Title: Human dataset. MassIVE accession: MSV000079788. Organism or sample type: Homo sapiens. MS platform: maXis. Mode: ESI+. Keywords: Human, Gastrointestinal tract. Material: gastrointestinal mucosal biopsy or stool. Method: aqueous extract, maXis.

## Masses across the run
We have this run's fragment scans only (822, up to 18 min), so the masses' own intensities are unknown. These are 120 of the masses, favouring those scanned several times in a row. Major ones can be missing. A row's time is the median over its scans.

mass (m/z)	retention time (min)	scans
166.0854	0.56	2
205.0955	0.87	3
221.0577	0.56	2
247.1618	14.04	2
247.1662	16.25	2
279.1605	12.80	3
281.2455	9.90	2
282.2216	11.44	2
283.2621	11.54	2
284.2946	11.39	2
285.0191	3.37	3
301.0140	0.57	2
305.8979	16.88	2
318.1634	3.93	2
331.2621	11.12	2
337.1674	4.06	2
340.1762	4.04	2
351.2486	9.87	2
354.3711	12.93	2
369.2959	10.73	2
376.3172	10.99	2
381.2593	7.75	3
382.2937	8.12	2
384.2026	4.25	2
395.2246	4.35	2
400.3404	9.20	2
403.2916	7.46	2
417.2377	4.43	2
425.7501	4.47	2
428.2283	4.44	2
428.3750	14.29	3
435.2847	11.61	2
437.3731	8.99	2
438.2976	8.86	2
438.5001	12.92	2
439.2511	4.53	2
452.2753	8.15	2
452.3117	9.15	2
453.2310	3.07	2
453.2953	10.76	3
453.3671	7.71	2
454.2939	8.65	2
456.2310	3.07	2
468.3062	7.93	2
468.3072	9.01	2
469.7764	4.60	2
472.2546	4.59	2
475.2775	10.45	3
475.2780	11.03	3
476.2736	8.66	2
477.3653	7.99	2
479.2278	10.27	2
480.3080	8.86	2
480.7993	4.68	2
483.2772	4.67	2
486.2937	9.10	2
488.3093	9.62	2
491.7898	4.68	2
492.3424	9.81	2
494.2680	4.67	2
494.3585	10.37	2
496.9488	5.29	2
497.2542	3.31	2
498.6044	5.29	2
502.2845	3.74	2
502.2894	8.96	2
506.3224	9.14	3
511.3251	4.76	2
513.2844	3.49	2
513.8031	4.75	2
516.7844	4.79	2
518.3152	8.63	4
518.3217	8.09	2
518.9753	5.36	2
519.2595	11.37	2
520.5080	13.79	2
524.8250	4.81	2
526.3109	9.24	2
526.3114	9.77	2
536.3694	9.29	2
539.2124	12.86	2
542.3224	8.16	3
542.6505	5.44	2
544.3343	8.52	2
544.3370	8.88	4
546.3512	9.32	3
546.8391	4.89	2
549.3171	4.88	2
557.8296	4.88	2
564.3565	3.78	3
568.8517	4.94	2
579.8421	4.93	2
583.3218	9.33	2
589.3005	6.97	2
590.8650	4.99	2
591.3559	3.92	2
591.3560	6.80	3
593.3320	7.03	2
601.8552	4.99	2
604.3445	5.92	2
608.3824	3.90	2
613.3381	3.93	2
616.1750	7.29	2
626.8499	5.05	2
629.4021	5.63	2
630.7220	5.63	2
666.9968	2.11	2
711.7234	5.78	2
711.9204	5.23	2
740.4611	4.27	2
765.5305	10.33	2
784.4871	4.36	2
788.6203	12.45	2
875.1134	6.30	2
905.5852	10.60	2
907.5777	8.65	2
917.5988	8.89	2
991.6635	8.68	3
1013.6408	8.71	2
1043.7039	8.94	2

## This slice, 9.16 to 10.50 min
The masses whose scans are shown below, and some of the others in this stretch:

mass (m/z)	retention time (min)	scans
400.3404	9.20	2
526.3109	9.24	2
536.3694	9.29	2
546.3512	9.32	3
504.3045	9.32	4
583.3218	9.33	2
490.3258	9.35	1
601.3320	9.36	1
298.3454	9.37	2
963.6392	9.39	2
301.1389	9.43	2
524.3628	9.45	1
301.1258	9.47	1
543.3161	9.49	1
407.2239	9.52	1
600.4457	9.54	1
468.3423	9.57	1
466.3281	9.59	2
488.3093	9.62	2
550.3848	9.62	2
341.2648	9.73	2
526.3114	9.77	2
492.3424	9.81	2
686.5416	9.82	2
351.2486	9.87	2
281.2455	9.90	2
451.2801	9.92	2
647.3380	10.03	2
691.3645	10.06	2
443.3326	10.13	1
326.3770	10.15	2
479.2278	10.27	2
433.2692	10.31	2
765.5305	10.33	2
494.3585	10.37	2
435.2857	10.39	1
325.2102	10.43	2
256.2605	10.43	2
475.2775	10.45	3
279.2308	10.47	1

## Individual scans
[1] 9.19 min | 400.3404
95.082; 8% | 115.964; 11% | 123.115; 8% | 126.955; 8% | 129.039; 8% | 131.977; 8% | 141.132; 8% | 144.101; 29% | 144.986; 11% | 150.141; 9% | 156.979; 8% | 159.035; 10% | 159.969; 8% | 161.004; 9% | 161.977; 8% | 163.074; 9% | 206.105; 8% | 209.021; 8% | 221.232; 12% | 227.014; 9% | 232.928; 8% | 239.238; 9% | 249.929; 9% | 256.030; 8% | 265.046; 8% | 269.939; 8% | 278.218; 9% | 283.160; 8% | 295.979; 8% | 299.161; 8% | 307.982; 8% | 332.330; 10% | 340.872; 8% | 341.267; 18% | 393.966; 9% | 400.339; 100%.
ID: Ion formula probably C23H46NO4+.

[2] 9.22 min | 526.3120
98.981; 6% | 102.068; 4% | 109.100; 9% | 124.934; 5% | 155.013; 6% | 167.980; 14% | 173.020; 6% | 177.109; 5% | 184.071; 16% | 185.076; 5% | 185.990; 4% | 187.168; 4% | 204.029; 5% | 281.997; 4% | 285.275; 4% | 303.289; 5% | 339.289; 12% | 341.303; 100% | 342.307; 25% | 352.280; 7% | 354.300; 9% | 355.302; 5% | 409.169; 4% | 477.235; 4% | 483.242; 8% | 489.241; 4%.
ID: Likely the lipid LPS 18:0 (C24H48NO9P, [M+H]+).
Peak assignments: 354.300 C21H40NO3+; 341.303 C21H41O3+; 339.289 C21H39O3+; 303.289 C18H39O3+; 204.029 C10H6NO4+; 187.168 C11H23O2+; 184.071 C5H15NO4P+; 173.020 C3H10O6P+; 109.100 C8H13+

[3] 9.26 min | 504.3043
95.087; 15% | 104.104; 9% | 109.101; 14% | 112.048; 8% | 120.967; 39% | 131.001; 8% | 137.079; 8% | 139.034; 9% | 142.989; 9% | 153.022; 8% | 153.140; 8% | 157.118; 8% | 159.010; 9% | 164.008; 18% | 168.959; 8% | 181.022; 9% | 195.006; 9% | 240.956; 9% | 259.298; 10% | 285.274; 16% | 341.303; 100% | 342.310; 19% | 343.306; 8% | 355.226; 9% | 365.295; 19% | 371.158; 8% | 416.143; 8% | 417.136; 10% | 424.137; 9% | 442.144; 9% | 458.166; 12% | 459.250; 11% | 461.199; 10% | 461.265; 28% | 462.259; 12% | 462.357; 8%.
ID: A weak lead: LPE 18:0, C23H48NO7P, [M+Na]+.
Peak assignments: 462.259 C20H42NNaO7P+ (loss of C3H6); 461.265 C21H43NaO7P+ (loss of C2H5N); 459.250 C21H41NaO7P+ (loss of C2H7N); 341.303 C21H41O3+; 181.022 C3H11NaO5P+; 142.989 C5H4O3P+; 137.079 C5H13O4+; 120.967 C2H2O4P+; 109.101 C8H13+

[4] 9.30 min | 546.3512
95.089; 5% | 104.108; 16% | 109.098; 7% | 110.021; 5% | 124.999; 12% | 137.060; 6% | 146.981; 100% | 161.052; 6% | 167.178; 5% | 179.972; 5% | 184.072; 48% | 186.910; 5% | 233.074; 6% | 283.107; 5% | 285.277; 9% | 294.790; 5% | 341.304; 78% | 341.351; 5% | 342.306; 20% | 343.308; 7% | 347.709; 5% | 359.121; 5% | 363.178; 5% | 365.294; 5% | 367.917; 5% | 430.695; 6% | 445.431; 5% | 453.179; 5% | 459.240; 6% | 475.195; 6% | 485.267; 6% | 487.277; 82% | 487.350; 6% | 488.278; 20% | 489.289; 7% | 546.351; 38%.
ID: Likely the lipid LPC 18:0 (C26H54NO7P, [M+Na]+).
Peak assignments: 546.351 C26H54NNaO7P+ (precursor); 488.278 C22H44NNaO7P+ (loss of C4H10); 487.350 C25H53NaO5P+ (loss of CHNO2); 487.277 C23H45NaO7P+ (loss of C3H9N); 341.304 C21H41O3+; 285.277 C18H37O2+; 167.178 C12H23+; 146.981 C2H5NaO4P+; 137.060 C8H9O2+; 110.021 C3H5NNaO2+; 104.108 C5H14NO+

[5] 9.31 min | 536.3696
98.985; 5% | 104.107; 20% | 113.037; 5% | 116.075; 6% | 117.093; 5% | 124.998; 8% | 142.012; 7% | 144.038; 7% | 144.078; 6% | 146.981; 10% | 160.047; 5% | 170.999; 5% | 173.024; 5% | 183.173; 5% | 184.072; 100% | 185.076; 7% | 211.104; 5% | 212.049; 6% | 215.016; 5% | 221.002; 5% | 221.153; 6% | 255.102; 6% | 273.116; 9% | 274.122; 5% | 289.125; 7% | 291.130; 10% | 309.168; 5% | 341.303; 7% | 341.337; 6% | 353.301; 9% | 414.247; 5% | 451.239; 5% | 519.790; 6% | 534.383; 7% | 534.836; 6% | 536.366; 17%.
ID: Likely the lipid LPC 19:1 (C27H54NO7P, [M+H]+).
Peak assignments: 536.366 C27H55NO7P+ (precursor); 353.301 C22H41O3+; 341.337 C22H45O2+; 341.303 C21H41O3+; 221.153 C14H21O2+; 184.072 C5H15NO4P+; 183.173 C12H23O+; 142.012 C5H4NO4+; 124.998 C2H6O4P+; 104.107 C5H14NO+

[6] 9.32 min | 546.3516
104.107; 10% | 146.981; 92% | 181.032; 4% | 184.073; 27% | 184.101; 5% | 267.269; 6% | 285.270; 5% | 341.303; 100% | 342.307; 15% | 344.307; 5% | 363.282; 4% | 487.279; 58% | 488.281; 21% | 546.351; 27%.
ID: Likely the lipid LPC 18:0 (C26H54NO7P, [M+Na]+).
Peak assignments: 546.351 C26H54NNaO7P+ (precursor); 487.279 C23H45NaO7P+ (loss of C3H9N); 341.303 C21H41O3+; 267.269 C18H35O+; 146.981 C2H5NaO4P+; 104.107 C5H14NO+

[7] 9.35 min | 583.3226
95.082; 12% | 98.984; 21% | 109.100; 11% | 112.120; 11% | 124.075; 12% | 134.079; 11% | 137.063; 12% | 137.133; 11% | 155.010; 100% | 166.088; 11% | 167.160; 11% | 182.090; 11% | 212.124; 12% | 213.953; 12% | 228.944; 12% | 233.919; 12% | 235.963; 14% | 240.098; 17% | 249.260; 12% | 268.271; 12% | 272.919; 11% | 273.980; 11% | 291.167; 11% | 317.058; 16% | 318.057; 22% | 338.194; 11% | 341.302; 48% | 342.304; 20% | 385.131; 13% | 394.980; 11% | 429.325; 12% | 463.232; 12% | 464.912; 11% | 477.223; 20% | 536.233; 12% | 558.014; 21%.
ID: Ion formula probably C27H52O11P+. This scan alone may not settle the call.

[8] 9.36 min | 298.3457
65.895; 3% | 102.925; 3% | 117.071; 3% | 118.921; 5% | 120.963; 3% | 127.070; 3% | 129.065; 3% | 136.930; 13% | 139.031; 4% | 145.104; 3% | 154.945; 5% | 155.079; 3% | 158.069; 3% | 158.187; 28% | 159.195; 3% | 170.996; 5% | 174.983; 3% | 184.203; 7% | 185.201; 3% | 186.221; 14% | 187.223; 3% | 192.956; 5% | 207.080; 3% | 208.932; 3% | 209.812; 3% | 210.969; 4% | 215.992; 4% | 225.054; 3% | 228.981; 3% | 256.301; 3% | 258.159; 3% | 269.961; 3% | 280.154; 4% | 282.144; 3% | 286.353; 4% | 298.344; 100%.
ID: Ion formula probably C20H44N+.

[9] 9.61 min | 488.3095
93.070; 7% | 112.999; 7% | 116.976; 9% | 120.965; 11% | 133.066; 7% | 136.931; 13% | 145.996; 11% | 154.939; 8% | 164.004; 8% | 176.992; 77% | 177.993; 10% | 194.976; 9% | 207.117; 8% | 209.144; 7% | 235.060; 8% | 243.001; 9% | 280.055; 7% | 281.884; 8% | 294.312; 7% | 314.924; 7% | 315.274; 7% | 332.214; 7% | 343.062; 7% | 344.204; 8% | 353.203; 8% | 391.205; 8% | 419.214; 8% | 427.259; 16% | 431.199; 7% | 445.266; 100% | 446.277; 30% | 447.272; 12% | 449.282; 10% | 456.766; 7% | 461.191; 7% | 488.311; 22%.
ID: A weak lead: LPE O-18:1, C23H48NO6P, [M+Na]+.
Peak assignments: 488.311 C23H48NNaO6P+ (precursor); 445.266 C21H43NaO6P+ (loss of C2H5N); 427.259 C21H41NaO5P+ (loss of C2H7NO); 294.312 C20H40N+; 207.117 C16H15+; 176.992 C3H7NaO5P+; 145.996 C2H6NNaO3P+; 93.070 C7H9+

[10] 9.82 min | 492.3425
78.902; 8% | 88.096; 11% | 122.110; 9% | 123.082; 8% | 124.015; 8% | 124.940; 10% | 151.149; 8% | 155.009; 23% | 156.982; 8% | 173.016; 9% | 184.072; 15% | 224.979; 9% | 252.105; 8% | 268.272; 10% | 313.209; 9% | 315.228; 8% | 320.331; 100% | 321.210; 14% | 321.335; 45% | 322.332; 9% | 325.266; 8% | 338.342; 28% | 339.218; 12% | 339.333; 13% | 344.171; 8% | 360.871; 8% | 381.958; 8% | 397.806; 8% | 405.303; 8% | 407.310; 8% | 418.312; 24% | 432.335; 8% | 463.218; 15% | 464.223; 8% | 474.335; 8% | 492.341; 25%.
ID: A weak lead: LPE O-20:2, C25H50NO6P, [M+H]+. This scan alone may not settle the call.
Peak assignments: 492.341 C25H51NO6P+ (precursor); 474.335 C25H49NO5P+ (loss of H2O); 338.342 C22H44NO+; 320.331 C22H42N+; 184.072 C5H15NO4P+; 155.009 C3H8O5P+; 124.015 C2H7NO3P+

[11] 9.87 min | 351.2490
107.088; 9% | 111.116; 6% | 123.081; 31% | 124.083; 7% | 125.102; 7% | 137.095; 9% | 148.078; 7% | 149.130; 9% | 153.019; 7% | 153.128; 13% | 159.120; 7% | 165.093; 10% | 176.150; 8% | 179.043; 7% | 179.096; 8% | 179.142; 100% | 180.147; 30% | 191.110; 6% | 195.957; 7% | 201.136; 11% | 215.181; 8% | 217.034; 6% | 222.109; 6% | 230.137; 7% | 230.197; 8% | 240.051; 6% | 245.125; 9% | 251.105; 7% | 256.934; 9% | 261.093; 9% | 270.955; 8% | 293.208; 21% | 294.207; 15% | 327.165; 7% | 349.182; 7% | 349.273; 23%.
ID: Low-mass fragments fit 123.081 C8H11O+, 111.116 C8H15+.

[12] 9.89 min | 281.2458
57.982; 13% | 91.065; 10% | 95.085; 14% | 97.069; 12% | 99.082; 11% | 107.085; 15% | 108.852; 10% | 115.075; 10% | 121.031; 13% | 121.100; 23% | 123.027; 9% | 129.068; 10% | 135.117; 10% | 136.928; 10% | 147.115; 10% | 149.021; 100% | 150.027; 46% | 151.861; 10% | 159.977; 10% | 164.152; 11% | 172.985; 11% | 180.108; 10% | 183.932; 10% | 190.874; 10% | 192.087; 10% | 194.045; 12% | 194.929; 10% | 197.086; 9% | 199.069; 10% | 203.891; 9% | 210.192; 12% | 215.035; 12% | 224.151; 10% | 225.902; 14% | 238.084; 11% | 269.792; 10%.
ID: Ion formula probably C18H33O2+. This scan alone may not settle the call. Some main peaks are unassigned, so the spectrum may be mixed.

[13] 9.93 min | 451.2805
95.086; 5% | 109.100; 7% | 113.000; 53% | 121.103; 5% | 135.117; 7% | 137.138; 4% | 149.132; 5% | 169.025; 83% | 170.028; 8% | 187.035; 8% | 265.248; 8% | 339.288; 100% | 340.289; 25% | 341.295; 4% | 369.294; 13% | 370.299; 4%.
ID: Tentatively CCCCCCCCC=CCCCCCCCC(=O)OCC(O)COP(=O)(O)OC or a related isomer (C22H43O7P, [M+H]+). Likely class: Glycerophospholipids.
Peak assignments: 339.288 C21H39O3+; 187.035 C4H12O6P+; 169.025 C4H10O5P+; 149.132 C11H17+; 135.117 C10H15+; 113.000 CH6O4P+; 109.100 C8H13+; 95.086 C7H11+

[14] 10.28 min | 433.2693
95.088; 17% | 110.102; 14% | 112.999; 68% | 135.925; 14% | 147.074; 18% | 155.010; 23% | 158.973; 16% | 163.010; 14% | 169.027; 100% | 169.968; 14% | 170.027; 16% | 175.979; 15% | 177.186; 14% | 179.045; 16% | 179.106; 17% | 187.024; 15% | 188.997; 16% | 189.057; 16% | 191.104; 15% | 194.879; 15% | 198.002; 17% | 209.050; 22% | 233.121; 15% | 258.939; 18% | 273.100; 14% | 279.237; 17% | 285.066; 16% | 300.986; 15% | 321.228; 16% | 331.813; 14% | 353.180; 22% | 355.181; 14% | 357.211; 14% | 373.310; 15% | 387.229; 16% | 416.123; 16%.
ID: Ion formula probably C22H42O6P+. This scan alone may not settle the call. Some main peaks are unassigned, so the spectrum may be mixed.

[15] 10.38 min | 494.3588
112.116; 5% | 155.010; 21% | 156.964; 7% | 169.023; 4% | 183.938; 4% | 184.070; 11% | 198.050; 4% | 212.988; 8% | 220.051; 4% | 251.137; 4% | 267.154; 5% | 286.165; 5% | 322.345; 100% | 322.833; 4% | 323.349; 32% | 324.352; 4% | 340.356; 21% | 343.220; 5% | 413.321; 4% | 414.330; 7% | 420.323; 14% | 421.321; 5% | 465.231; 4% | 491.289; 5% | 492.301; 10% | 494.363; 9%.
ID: Ion formula probably C25H53NO6P+. Likely class: Glycerophospholipids.
Peak assignments: 494.363 C25H53NO6P+ (precursor); 420.323 C22H47NO4P+ (loss of C3H6O2); 343.220 C15H36O6P+; 340.356 C22H46NO+; 322.345 C22H44N+; 198.050 C5H13NO5P+; 155.010 C3H8O5P+

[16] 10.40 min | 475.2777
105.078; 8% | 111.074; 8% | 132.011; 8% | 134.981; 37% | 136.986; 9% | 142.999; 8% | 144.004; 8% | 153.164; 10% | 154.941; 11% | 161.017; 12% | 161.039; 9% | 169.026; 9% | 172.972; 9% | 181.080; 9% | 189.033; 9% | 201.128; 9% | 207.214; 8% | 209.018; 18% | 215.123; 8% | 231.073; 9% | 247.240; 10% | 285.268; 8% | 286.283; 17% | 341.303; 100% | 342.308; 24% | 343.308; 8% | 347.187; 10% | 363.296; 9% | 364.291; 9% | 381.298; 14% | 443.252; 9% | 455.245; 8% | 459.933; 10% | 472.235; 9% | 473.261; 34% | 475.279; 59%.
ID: Tentatively CCCCCCCCCCCCCCCCCC(=O)OCC(O)COP(=O)(O)OC or a related isomer (C22H45O7P, [M+Na]+). Likely class: Glycerophospholipids.
Peak assignments: 475.279 C22H45NaO7P+ (precursor); 443.252 C21H41NaO6P+ (loss of CH4O); 381.298 C21H42NaO4+ (loss of CH3O3P); 341.303 C21H41O3+; 231.073 C8H17NaO4P+; 215.123 C9H20NaO4+; 209.018 C4H11NaO6P+; 201.128 C14H17O+; 153.164 C11H21+; 134.981 CH5NaO4P+
Structure candidates for C22H45O7P [M+Na]+, most likely first: CCCCCCCCCCCCCCCCCC(=O)OCC(O)COP(=O)(O)OC, p=40%; other, p=60%

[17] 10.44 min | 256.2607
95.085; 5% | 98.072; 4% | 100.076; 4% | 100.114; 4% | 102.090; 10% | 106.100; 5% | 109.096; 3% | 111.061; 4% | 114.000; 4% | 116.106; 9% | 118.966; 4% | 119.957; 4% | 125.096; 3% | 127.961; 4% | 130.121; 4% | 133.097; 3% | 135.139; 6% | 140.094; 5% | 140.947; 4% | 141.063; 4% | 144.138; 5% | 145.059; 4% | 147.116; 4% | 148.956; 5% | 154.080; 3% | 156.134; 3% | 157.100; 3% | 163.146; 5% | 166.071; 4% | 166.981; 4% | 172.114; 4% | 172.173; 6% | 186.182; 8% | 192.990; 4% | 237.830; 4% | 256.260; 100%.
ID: Ion formula probably C16H34NO+. This scan alone may not settle the call.

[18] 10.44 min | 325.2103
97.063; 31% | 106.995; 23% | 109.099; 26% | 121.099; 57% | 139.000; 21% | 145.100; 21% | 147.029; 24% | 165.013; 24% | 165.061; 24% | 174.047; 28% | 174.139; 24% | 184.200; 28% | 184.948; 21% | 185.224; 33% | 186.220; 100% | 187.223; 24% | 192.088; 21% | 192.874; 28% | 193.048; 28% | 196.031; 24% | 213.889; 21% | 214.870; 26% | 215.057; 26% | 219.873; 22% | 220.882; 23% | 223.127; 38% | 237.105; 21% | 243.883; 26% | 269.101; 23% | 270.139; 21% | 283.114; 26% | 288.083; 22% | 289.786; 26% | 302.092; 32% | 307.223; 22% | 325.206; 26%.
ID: Ion formula probably C20H30NaO2+. Another ion of the same compound would help confirm this. Some main peaks are unassigned, so the spectrum may be mixed.

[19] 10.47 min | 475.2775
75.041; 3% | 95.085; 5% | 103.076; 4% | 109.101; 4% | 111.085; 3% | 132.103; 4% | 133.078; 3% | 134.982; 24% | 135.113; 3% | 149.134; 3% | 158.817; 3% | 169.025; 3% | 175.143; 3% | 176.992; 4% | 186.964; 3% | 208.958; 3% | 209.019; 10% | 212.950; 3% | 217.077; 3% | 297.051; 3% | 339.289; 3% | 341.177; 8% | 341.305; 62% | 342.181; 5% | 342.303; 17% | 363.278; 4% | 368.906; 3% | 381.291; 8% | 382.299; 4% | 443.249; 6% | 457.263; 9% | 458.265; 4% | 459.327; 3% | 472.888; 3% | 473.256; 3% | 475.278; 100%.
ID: Tentatively CCCCCCCCCCCCCCCCCC(=O)OCC(O)COP(=O)(O)OC or a related isomer (C22H45O7P, [M+Na]+). Likely class: Glycerophospholipids.
Peak assignments: 475.278 C22H45NaO7P+ (precursor); 443.249 C21H41NaO6P+ (loss of CH4O); 341.305 C21H41O3+; 176.992 C3H7NaO5P+; 134.982 CH5NaO4P+; 109.101 C8H13+; 103.076 C5H11O2+; 95.085 C7H11+

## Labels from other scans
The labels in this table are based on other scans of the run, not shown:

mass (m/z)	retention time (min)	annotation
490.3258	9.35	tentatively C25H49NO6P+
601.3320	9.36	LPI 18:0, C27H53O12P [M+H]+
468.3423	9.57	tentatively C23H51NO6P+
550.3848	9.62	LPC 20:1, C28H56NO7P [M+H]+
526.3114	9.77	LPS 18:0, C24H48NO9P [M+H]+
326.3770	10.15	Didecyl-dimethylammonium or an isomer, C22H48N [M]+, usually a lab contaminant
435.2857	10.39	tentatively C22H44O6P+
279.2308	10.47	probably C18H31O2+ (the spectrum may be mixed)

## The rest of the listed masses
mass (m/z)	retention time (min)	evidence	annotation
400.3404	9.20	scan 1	tentatively C23H46NO4+
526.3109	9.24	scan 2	likely LPS 18:0, C24H48NO9P [M+H]+
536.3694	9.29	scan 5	likely LPC 19:1, C27H54NO7P [M+H]+
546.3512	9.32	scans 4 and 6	likely LPC 18:0, C26H54NO7P [M+Na]+
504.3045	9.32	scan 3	tentatively LPE 18:0, C23H48NO7P [M+Na]+
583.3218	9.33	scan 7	tentatively C27H52O11P+
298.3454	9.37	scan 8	tentatively C20H44N+
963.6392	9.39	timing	probably [2M+H]+ of the molecule that gives 504.3045 (tentatively LPE 18:0)
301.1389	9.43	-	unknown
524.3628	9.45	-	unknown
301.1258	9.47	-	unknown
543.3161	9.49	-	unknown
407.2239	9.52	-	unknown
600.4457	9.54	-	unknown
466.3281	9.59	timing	probably [M+H]+ of the molecule that gives 488.3093 (tentatively LPE O-18:1)
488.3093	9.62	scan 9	tentatively LPE O-18:1, C23H48NO6P [M+Na]+
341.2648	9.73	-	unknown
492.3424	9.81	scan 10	tentatively LPE O-20:2, C25H50NO6P [M+H]+
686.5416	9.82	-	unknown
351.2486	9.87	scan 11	unknown
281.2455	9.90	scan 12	tentatively C18H33O2+ (the spectrum may be mixed)
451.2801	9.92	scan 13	tentatively CCCCCCCCC=CCCCCCCCC(=O)OCC(O)COP(=O)(O)OC or an isomer, C22H43O7P [M+H]+
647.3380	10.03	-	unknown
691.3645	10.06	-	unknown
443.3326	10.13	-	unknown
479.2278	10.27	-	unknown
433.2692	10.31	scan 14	tentatively C22H42O6P+ (the spectrum may be mixed)
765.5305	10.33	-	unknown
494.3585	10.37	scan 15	tentatively C25H53NO6P+
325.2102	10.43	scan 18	tentatively C20H30NaO2+ (the spectrum may be mixed)
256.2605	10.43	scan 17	tentatively C16H34NO+
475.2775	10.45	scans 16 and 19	tentatively CCCCCCCCCCCCCCCCCC(=O)OCC(O)COP(=O)(O)OC or an isomer, C22H45O7P [M+Na]+

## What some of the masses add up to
- At 9.32 min, 2 masses probably come from one molecule, tentatively LPE 18:0 (C23H48NO7P): 504.3045 [M+Na]+ and 963.6392 [2M+H]+.
- At 9.62 min, 2 masses probably come from one molecule, tentatively LPE O-18:1 (C23H48NO6P): 488.3093 [M+Na]+ and 466.3281 [M+H]+.